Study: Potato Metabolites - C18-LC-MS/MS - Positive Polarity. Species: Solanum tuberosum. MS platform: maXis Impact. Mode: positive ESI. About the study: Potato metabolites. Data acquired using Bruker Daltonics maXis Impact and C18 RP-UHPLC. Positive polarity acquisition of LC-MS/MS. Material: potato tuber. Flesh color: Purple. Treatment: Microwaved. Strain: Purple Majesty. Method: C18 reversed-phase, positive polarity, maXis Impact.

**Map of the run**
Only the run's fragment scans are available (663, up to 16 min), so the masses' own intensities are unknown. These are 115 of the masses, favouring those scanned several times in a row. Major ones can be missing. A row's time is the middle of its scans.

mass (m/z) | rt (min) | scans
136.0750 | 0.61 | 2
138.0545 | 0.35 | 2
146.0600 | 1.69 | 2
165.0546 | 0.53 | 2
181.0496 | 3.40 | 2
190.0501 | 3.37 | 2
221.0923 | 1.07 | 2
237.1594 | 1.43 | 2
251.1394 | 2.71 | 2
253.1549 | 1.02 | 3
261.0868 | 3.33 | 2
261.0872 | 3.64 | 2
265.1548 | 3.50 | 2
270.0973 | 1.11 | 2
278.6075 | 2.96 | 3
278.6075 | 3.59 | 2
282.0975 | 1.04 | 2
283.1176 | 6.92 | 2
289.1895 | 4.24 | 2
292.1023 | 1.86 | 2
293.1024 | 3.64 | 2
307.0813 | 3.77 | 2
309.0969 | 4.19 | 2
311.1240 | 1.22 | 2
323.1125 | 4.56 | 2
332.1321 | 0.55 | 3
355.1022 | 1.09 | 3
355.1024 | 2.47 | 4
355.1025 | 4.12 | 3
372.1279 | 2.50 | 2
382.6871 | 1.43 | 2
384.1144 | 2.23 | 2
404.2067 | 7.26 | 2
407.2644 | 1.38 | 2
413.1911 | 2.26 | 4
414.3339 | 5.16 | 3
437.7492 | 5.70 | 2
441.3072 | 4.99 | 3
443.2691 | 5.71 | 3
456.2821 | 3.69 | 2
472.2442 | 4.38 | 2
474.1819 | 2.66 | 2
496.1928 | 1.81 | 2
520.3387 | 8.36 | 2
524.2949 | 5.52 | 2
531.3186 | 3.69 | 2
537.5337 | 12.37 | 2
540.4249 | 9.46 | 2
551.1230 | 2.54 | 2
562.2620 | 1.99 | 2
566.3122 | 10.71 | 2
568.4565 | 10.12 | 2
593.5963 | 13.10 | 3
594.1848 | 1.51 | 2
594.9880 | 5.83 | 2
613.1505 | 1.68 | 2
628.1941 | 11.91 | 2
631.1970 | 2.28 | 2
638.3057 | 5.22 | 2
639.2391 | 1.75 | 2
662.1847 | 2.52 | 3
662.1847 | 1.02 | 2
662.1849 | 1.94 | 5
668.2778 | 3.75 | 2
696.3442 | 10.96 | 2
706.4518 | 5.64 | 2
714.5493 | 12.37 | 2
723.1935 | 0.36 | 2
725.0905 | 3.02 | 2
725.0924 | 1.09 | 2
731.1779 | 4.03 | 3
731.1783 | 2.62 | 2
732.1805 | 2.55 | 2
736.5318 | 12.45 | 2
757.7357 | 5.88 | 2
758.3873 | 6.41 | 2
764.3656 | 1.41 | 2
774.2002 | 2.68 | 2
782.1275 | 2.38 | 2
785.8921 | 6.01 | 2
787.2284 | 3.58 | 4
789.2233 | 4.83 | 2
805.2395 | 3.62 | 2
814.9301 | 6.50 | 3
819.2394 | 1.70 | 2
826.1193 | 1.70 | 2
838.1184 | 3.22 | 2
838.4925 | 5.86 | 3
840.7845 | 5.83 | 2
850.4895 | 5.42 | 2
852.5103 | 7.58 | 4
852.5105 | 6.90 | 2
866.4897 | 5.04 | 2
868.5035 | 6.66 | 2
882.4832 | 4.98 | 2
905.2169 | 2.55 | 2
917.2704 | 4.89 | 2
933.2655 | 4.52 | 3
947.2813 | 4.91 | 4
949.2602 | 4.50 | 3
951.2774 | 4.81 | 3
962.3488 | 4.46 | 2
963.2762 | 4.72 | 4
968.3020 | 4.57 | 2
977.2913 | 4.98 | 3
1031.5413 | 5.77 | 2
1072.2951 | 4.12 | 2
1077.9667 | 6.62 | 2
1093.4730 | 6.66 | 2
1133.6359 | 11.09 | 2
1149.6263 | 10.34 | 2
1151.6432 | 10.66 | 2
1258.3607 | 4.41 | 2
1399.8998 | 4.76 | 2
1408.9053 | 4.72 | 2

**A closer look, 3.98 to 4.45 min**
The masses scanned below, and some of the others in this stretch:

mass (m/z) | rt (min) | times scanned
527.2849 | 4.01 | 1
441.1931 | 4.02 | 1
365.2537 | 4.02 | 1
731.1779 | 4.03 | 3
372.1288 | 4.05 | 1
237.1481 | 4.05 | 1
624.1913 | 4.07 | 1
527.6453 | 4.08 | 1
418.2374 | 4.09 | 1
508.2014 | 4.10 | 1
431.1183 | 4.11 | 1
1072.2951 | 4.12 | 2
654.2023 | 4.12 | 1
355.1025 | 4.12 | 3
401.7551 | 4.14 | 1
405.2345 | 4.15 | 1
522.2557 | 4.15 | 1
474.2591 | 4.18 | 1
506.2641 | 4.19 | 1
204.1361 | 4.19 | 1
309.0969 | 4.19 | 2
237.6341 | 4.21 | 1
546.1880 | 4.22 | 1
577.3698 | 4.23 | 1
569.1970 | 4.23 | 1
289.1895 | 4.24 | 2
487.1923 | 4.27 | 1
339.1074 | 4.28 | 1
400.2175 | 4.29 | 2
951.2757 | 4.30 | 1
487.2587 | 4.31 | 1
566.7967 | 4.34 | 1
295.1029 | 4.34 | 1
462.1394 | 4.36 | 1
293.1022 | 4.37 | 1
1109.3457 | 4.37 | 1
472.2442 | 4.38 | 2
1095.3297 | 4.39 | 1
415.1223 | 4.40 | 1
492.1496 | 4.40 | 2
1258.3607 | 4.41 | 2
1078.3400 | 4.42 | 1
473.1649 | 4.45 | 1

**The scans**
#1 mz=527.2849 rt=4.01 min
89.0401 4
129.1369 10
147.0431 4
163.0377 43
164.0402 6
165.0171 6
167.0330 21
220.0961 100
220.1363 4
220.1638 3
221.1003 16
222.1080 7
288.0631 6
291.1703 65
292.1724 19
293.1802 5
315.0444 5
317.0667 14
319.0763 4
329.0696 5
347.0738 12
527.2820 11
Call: Ion C28H39N4O6+, likely [M+H]+ of C28H38N4O6; structure open. Confidence 0.87.
Peak formulas, by exact mass: 527.2820 C28H39N4O6+ precursor; 293.1802 C11H25N4O5+; 291.1703 C16H23N2O3+; 222.1080 C7H16N3O5+; 220.0961 C12H14NO3+; 167.0330 C8H7O4+; 165.0171 C8H5O4+; 147.0431 C9H7O2+
Structure candidates for C28H38N4O6 [M+H]+, most likely first: O=C(C=Cc1ccc(O)c(O)c1)NCCCNCCCCNCCCNC(=O)C=Cc1ccc(O)c(O)c1: 0.47; NCCCN(CCCCN(CCCN)C(=O)C=Cc1ccc(O)c(O)c1)C(=O)C=Cc1ccc(O)c(O)c1: 0.17; none of these: 0.36

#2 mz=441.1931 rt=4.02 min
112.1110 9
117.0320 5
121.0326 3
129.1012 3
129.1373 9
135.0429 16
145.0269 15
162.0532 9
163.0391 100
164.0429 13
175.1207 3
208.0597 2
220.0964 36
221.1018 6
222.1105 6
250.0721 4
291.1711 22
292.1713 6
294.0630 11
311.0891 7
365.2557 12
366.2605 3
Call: Low-mass fragments fit 129.1373 C7H17N2+, 112.1110 C7H14N+.

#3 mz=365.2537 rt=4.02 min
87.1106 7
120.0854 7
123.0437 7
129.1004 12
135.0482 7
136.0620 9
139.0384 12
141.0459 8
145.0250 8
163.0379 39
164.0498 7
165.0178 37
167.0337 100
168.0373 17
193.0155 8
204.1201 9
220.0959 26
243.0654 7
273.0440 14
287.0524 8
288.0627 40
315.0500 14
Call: Ion formula C19H33N4O3+; adduct and structure open. This scan alone may not settle the call.

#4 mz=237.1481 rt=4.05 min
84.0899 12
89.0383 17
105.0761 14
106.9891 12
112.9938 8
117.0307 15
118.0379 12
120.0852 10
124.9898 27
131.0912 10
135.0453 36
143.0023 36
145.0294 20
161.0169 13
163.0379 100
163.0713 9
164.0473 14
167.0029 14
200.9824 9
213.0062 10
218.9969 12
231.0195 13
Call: Low-mass fragments fit 89.0383 C7H5+.

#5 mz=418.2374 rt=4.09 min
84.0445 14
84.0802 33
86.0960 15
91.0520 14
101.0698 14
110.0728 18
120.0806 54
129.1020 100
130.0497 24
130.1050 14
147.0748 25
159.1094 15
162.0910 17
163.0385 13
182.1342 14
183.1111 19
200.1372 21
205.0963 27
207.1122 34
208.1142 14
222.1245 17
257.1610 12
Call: Low-mass fragments fit 130.0497 C5H8NO3+, 120.0806 C8H10N+, 101.0698 C4H9N2O+, 86.0960 C5H12N+, 84.0802 C5H10N+, 84.0445 C4H6NO+. Possible markers: 120.0806 (phenylalanine immonium), 84.0802 (lysine or pipecolate immonium).

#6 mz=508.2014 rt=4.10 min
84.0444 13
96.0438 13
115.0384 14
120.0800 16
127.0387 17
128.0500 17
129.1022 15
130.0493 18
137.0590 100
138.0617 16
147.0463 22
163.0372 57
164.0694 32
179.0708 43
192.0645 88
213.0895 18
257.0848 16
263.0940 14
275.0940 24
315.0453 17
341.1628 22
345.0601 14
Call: Low-mass fragments fit 128.0500 C9H6N+, 84.0444 C4H6NO+.

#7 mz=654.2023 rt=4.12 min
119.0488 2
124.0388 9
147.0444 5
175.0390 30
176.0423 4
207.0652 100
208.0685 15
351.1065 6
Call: Tentative composition C29H36NO16+. Confidence 0.69.
Peak formulas, by exact mass: 351.1065 C17H19O8+; 207.0652 C11H11O4+; 175.0390 C10H7O3+; 147.0444 C9H7O2+; 124.0388 C6H6NO2+

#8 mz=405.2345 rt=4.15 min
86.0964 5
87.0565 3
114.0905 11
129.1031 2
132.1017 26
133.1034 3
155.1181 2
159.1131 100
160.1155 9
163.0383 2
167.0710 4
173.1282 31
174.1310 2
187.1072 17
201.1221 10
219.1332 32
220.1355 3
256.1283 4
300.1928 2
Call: Ion C17H33N4O7+, likely [M+H]+ of C17H32N4O7; structure open. Confidence 0.98. Class: Polypeptides.
Peak formulas, by exact mass: 219.1332 C9H19N2O4+; 201.1221 C9H17N2O3+; 187.1072 C8H15N2O3+; 173.1282 C8H17N2O2+; 167.0710 C9H11O3+; 159.1131 C7H15N2O2+; 132.1017 C6H14NO2+; 114.0905 C6H12NO+; 86.0964 C5H12N+
Structure candidates for C17H32N4O7 [M+H]+, most likely first: CC(C)CC(NC(=O)C(CO)NC(=O)C(NC(=O)C(N)CO)C(C)C)C(=O)O (in silico): 0.16; CCC(C)C(NC(=O)C(CO)NC(=O)C(NC(=O)C(N)CO)C(C)C)C(=O)O (in silico): 0.06; none of these: 0.78

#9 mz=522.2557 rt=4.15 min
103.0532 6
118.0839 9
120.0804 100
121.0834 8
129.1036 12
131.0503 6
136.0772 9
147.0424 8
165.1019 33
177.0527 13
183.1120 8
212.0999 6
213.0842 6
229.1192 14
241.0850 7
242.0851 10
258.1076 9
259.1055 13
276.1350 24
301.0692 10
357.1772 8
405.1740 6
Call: Ion C24H36N5O8+, likely [M+H]+ of C24H35N5O8; structure open. Confidence 0.96.
Peak formulas, by exact mass: 405.1740 C19H25N4O6+; 357.1772 C15H25N4O6+; 301.0692 C16H13O6+; 276.1350 C14H18N3O3+; 258.1076 C10H16N3O5+; 241.0850 C15H13O3+; 229.1192 C10H17N2O4+; 183.1120 C9H15N2O2+; 165.1019 C9H13N2O+; 131.0503 C9H7O+; 120.0804 C8H10N+; 103.0532 C8H7+
Structure candidates for C24H35N5O8 [M+H]+, most likely first: CC(C)C(NC(=O)C(CCC(=O)O)NC(=O)C(CCC(N)=O)NC(=O)C(N)Cc1ccccc1)C(=O)O (in silico): 0.21; none of these: 0.79

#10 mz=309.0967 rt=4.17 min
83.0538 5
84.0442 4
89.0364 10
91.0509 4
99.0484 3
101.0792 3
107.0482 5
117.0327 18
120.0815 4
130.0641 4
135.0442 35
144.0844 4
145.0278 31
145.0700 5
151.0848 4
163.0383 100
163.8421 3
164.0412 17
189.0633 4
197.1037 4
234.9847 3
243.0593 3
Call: Ion formula C15H17O7+; adduct and structure open. This scan alone may not settle the call. Confidence 0.95.
Peak formulas, by exact mass: 163.0383 C9H7O3+; 145.0278 C9H5O2+; 135.0442 C8H7O2+; 117.0327 C8H5O+; 107.0482 C7H7O+
Structure candidates for C15H16O7 [M+H]+, most likely first: O=C(C=Cc1ccc(O)c(O)c1)OC1CC(O)=CC(O)C1O: 0.09; C=CC(=O)OCC(O)COC(=O)C=Cc1ccc(O)c(O)c1: 0.03; none of these: 0.88

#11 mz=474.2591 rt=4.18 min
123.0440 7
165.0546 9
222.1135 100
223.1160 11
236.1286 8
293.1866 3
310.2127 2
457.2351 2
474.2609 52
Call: Likely Di-dihydrocaffeoyl spermidine, O=C(CCc1ccc(O)c(O)c1)NCCCCNCCCNC(=O)CCc1ccc(O)c(O)c1 (C25H35N3O6, [M+H]+). Confidence 0.81. Class: Phenols.
Peak formulas, by exact mass: 474.2609 C25H36N3O6+ precursor; 236.1286 C13H18NO3+ from *CCCCNC(=O)CCc1ccc(O)c(O)c1; 222.1135 C12H16NO3+ from *CCCNC(=O)CCc1ccc(O)c(O)c1; 165.0546 C9H9O3+ from *C(=O)CCc1ccc(O)c(O)c1; 123.0440 C7H7O2+ from *Cc1ccc(O)c(O)c1
Structure candidates for C25H35N3O6 [M+H]+, most likely first: Di-dihydrocaffeoyl spermidine, O=C(CCc1ccc(O)c(O)c1)NCCCCNCCCNC(=O)CCc1ccc(O)c(O)c1: 0.81; NCCCCN(CCCNC(=O)CCc1ccc(O)c(O)c1)C(=O)CCc1ccc(O)c(O)c1: 0.06; NCCCNCCCCN(C(=O)CCc1ccc(O)c(O)c1)C(=O)CCc1ccc(O)c(O)c1: 0.03; NCCCN(CCCCNC(=O)CCc1ccc(O)c(O)c1)C(=O)CCc1ccc(O)c(O)c1: 0.03; none of these: 0.07

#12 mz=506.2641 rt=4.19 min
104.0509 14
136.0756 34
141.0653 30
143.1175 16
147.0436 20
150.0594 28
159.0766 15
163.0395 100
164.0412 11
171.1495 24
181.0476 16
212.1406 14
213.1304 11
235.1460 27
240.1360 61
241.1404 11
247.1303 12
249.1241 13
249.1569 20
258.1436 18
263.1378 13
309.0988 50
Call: Not annotated.

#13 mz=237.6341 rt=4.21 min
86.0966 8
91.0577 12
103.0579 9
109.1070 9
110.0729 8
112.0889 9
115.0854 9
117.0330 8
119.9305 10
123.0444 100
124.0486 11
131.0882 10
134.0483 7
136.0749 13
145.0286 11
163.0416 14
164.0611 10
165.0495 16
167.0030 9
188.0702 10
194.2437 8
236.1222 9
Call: Unassigned.

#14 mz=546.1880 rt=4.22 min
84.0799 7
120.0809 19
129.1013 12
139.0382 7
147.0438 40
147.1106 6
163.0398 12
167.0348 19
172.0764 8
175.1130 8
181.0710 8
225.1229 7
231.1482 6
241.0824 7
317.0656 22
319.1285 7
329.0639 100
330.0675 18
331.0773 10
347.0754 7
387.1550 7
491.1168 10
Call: Low-mass fragments fit 120.0809 C8H10N+, 84.0799 C5H10N+. Possible markers: 120.0809 (phenylalanine immonium).

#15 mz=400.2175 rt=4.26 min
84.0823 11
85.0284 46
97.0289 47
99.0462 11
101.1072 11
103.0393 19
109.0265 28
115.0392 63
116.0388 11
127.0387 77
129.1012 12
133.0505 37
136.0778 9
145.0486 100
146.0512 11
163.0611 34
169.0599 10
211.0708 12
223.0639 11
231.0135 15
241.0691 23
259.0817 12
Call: Ion C16H34NO10+, likely [M+NH4]+ of C16H30O10; structure open. Confidence 0.94. Class: Fatty Acyls.
Peak formulas, by exact mass: 163.0611 C6H11O5+; 145.0486 C6H9O4+; 133.0505 C5H9O4+; 127.0387 C6H7O3+; 115.0392 C5H7O3+; 103.0393 C4H7O3+; 97.0289 C5H5O2+; 85.0284 C4H5O2+
Structure candidates for C16H30O10 [M+NH4]+, most likely first: CC(C)CCOC1OC(COC2OCC(O)C(O)C2O)C(O)C(O)C1O: 0.13; CCCCCOC1OC(COC2OCC(O)C(O)C2O)C(O)C(O)C1O (in silico): 0.07; none of these: 0.80

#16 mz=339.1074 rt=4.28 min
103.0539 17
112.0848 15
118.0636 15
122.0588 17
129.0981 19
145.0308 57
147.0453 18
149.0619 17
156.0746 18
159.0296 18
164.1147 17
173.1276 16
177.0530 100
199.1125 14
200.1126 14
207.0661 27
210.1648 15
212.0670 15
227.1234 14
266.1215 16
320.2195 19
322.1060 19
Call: Tentative composition C16H19O8+.

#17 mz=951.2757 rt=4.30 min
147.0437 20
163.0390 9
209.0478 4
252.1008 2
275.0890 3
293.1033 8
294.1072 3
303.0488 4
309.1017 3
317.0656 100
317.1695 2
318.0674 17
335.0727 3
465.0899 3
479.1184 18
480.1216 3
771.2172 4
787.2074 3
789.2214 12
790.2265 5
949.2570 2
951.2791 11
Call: Ion formula C43H51O24+; adduct and structure open. Confidence 0.92.
Peak formulas, by exact mass: 951.2791 C43H51O24+ precursor; 789.2214 C37H41O19+; 479.1184 C22H23O12+; 317.0656 C16H13O7+; 303.0488 C15H11O7+; 293.1033 C15H17O6+; 163.0390 C9H7O3+; 147.0437 C9H7O2+

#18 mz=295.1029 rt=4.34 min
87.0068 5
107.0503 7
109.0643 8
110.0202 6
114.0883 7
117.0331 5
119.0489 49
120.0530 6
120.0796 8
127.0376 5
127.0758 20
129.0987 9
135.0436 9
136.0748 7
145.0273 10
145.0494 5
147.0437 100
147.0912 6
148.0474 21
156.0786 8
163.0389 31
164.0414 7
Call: Tentative composition C11H19O9+. This scan alone may not settle the call. Confidence 0.76.
Peak formulas, by exact mass: 163.0389 C9H7O3+; 147.0437 C9H7O2+; 145.0494 C6H9O4+; 145.0273 C9H5O2+; 135.0436 C8H7O2+; 127.0758 C7H11O2+; 127.0376 C6H7O3+; 119.0489 C8H7O+; 117.0331 C8H5O+; 109.0643 C7H9O+; 107.0503 C7H7O+; 87.0068 C3H3O3+

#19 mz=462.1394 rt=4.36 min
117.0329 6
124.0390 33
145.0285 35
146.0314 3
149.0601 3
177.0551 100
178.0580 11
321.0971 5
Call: Ion C22H24NO10+, likely [M+H]+ of C22H23NO10; structure open. Confidence 0.95.
Peak formulas, by exact mass: 321.0971 C16H17O7+; 177.0551 C10H9O3+; 145.0285 C9H5O2+; 124.0390 C6H6NO2+; 117.0329 C8H5O+
Structure candidates for C22H23NO10 [M+H]+, most likely first: COc1cc(C=CC(=O)OCC2OC(OC(=O)c3cccnc3)C(O)C(O)C2O)ccc1O (in silico): 0.10; COc1cc(C=CC(=O)OCC2OC([n+]3cccc(C(=O)[O-])c3)C(O)C(O)C2O)ccc1O (in silico): 0.06; none of these: 0.84

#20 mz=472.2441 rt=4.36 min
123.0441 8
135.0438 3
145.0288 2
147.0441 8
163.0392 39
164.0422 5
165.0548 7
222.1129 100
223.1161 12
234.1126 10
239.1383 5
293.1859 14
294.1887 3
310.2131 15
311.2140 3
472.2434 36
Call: Tentatively O=C(C=Cc1ccc(O)c(O)c1)NCCCCNCCCNC(=O)CCc1ccc(O)c(O)c1 (C25H33N3O6, [M+H]+). Confidence 0.61.
Peak formulas, by exact mass: 472.2434 C25H34N3O6+ precursor; 310.2131 C16H28N3O3+; 293.1859 C16H25N2O3+; 239.1383 C12H19N2O3+; 234.1126 C13H16NO3+; 222.1129 C12H16NO3+; 165.0548 C9H9O3+; 163.0392 C9H7O3+; 147.0441 C9H7O2+; 123.0441 C7H7O2+
Structure candidates for C25H33N3O6 [M+H]+, most likely first: O=C(C=Cc1ccc(O)c(O)c1)NCCCCNCCCNC(=O)CCc1ccc(O)c(O)c1: 0.61; none of these: 0.39

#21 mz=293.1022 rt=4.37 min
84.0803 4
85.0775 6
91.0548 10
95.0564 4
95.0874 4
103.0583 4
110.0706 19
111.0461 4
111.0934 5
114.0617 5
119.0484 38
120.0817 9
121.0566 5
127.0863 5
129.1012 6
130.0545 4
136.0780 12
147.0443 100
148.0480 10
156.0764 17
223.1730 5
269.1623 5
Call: Ion C15H17O6+, likely [M+H]+ of C15H16O6; structure open. This scan alone may not settle the call. Confidence 0.73.
Peak formulas, by exact mass: 147.0443 C9H7O2+; 119.0484 C8H7O+; 91.0548 C7H7+

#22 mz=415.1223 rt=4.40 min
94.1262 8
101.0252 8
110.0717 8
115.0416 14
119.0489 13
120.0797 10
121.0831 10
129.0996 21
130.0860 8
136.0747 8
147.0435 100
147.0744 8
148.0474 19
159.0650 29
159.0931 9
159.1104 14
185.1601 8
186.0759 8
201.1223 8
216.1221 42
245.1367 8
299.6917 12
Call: No confident match or formula.

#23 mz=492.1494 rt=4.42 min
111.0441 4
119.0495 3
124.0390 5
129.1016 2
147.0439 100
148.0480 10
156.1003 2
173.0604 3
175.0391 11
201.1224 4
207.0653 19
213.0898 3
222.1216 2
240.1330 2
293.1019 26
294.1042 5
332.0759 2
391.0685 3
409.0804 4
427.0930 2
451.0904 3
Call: Ion formula C23H26NO11+; adduct and structure open. Confidence 0.96. Class: Cinnamic acids and derivatives. This scan alone may not settle the call.
Peak formulas, by exact mass: 293.1019 C15H17O6+; 207.0653 C11H11O4+; 175.0391 C10H7O3+; 147.0439 C9H7O2+; 124.0390 C6H6NO2+; 111.0441 C6H7O2+

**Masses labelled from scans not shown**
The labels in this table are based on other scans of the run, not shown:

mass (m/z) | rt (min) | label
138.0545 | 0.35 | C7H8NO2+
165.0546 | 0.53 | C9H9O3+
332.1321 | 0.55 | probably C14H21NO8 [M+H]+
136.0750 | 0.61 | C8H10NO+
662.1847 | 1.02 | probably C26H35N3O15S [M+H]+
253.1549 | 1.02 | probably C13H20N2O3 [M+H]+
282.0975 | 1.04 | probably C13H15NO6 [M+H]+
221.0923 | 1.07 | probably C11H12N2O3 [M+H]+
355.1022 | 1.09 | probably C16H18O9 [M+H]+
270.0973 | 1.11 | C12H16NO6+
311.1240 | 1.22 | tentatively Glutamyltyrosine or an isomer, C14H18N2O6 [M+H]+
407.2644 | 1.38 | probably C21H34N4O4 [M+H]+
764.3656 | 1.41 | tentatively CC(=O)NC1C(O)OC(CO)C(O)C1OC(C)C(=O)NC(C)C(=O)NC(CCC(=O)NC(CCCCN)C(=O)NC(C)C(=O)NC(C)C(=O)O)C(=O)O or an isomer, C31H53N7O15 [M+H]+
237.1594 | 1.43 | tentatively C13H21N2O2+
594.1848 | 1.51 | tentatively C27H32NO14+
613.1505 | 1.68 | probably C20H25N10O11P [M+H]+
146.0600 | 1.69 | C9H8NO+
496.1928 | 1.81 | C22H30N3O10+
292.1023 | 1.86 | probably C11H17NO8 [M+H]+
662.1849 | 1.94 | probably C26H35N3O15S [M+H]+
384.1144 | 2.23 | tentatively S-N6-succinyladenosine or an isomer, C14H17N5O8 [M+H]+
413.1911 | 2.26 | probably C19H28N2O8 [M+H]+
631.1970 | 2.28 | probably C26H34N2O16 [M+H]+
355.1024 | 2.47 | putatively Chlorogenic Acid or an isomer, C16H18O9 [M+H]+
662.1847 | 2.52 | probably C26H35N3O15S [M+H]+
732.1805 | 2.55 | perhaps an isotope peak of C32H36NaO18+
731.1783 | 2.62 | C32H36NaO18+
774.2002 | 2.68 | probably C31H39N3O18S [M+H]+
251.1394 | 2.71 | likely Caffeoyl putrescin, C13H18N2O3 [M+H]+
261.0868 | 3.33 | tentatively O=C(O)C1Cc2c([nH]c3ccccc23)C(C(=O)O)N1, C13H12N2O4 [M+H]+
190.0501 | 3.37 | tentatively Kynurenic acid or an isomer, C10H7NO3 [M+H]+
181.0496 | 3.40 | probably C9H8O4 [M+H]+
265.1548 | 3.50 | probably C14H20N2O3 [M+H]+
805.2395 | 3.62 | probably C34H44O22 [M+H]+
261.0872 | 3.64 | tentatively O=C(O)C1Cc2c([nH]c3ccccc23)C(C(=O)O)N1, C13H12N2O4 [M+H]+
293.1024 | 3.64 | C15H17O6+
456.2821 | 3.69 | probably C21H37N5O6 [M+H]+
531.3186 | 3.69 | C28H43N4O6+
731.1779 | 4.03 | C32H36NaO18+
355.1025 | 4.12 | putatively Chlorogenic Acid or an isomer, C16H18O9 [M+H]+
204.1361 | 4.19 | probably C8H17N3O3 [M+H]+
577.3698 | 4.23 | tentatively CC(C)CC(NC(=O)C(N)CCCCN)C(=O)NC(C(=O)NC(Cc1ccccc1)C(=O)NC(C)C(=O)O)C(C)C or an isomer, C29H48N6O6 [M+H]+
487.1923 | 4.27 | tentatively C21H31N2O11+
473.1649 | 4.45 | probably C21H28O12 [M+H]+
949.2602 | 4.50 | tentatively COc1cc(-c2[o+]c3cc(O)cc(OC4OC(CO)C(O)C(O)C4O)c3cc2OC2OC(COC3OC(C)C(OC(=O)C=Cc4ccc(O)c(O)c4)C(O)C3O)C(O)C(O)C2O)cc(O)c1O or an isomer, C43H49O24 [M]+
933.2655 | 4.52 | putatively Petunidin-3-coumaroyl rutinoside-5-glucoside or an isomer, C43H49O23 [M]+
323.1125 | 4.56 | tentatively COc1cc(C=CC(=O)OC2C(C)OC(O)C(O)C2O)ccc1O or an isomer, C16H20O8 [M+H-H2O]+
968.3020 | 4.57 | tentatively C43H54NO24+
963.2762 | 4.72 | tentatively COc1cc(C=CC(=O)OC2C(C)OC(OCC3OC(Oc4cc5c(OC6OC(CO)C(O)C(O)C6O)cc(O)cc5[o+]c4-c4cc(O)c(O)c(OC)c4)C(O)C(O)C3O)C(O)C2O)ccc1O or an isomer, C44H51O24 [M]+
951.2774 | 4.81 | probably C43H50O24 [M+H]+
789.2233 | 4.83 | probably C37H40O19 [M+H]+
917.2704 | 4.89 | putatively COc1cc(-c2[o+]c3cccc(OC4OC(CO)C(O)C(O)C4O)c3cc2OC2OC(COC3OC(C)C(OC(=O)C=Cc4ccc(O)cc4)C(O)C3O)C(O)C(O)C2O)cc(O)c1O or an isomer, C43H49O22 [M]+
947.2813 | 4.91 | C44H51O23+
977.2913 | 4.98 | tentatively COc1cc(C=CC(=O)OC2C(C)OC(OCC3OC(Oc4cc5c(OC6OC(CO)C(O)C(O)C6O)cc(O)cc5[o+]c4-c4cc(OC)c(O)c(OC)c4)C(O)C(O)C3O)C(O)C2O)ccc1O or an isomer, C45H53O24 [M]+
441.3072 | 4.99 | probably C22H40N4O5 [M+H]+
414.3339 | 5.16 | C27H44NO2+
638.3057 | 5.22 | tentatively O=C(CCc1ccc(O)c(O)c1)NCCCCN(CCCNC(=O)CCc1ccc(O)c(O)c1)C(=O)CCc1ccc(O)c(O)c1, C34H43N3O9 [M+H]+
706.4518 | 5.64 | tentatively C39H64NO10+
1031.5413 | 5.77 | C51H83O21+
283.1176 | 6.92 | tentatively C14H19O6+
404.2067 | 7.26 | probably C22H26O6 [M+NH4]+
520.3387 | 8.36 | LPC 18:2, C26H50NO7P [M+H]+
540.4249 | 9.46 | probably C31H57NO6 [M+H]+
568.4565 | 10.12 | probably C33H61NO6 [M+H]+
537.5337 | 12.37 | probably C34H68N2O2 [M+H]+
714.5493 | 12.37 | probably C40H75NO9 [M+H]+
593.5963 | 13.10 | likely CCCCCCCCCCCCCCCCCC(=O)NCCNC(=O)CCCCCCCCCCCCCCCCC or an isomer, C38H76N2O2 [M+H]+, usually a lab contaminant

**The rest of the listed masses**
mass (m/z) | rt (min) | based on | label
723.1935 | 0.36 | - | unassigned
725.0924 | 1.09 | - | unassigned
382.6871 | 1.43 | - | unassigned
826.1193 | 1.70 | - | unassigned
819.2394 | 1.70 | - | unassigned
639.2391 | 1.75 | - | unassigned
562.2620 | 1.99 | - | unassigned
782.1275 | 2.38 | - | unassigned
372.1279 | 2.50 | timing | probably [M+NH4]+ of the molecule that gives 355.1024 (putatively Chlorogenic Acid or an isomer)
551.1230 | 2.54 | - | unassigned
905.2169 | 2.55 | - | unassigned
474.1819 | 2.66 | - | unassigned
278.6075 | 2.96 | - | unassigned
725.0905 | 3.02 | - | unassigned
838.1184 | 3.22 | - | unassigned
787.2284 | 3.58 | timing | probably [M+H-H2O]+ of the molecule that gives 805.2395 (C34H44O22)
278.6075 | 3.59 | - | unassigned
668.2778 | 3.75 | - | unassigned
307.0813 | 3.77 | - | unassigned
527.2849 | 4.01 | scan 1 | probably C28H38N4O6 [M+H]+
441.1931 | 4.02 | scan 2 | unassigned
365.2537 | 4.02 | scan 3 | probably C19H33N4O3+
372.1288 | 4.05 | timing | probably [M+NH4]+ of the molecule that gives 355.1025 (putatively Chlorogenic Acid or an isomer)
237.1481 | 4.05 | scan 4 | unassigned
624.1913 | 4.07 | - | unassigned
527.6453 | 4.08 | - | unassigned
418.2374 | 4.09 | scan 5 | unassigned
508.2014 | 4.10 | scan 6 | unassigned
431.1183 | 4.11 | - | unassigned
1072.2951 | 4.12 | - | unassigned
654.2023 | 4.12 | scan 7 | tentatively C29H36NO16+
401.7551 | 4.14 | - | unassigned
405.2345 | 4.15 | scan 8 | probably C17H32N4O7 [M+H]+
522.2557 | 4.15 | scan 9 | probably C24H35N5O8 [M+H]+
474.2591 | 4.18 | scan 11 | likely Di-dihydrocaffeoyl spermidine, C25H35N3O6 [M+H]+
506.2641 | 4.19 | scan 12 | unassigned
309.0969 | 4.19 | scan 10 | probably C15H17O7+
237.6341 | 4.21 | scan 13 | unassigned
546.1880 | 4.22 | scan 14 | unassigned
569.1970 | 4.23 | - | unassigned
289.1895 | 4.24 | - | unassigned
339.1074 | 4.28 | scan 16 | tentatively C16H19O8+
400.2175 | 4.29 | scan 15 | probably C16H30O10 [M+NH4]+
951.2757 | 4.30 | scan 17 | C43H51O24+
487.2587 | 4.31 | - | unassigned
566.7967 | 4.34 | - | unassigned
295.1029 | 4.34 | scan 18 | tentatively C11H19O9+
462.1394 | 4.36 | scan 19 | probably C22H23NO10 [M+H]+
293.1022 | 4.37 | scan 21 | probably C15H16O6 [M+H]+
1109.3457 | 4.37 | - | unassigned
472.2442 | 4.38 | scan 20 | tentatively O=C(C=Cc1ccc(O)c(O)c1)NCCCCNCCCNC(=O)CCc1ccc(O)c(O)c1, C25H33N3O6 [M+H]+
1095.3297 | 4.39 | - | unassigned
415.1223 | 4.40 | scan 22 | unassigned
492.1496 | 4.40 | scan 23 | probably C23H26NO11+
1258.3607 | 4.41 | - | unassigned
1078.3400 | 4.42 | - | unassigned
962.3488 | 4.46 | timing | probably [2M+NH4]+ of the molecule that gives 473.1649 (C21H28O12)
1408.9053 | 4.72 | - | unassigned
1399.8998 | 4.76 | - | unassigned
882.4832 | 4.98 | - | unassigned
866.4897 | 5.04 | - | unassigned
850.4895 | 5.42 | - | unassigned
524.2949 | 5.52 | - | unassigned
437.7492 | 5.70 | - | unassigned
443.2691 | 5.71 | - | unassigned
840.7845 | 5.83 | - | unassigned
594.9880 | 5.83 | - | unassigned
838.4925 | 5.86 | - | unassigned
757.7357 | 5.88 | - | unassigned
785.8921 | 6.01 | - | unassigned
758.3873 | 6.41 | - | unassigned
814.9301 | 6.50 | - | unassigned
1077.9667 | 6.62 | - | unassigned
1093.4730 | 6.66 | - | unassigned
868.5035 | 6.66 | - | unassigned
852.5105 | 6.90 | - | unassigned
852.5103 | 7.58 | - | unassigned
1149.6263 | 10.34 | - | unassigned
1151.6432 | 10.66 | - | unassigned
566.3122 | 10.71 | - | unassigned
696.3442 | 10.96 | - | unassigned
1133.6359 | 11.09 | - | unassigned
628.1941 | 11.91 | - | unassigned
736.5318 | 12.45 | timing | probably [M+Na]+ of the molecule that gives 714.5493 (C40H75NO9)

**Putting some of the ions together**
- At 2.47 min, 2 masses probably come from one molecule, putatively Chlorogenic Acid or an isomer (C16H18O9): 355.1024 [M+H]+ and 372.1279 [M+NH4]+.
- At 3.62 min, 2 masses probably come from one molecule, C34H44O22: 805.2395 [M+H]+ and 787.2284 [M+H-H2O]+.
- At 4.12 min, 2 masses probably come from one molecule, putatively Chlorogenic Acid or an isomer (C16H18O9): 355.1025 [M+H]+ and 372.1288 [M+NH4]+.
- At 4.45 min, 2 masses probably come from one molecule, C21H28O12: 473.1649 [M+H]+ and 962.3488 [2M+NH4]+.
- At 12.37 min, 2 masses probably come from one molecule, C40H75NO9: 714.5493 [M+H]+ and 736.5318 [M+Na]+.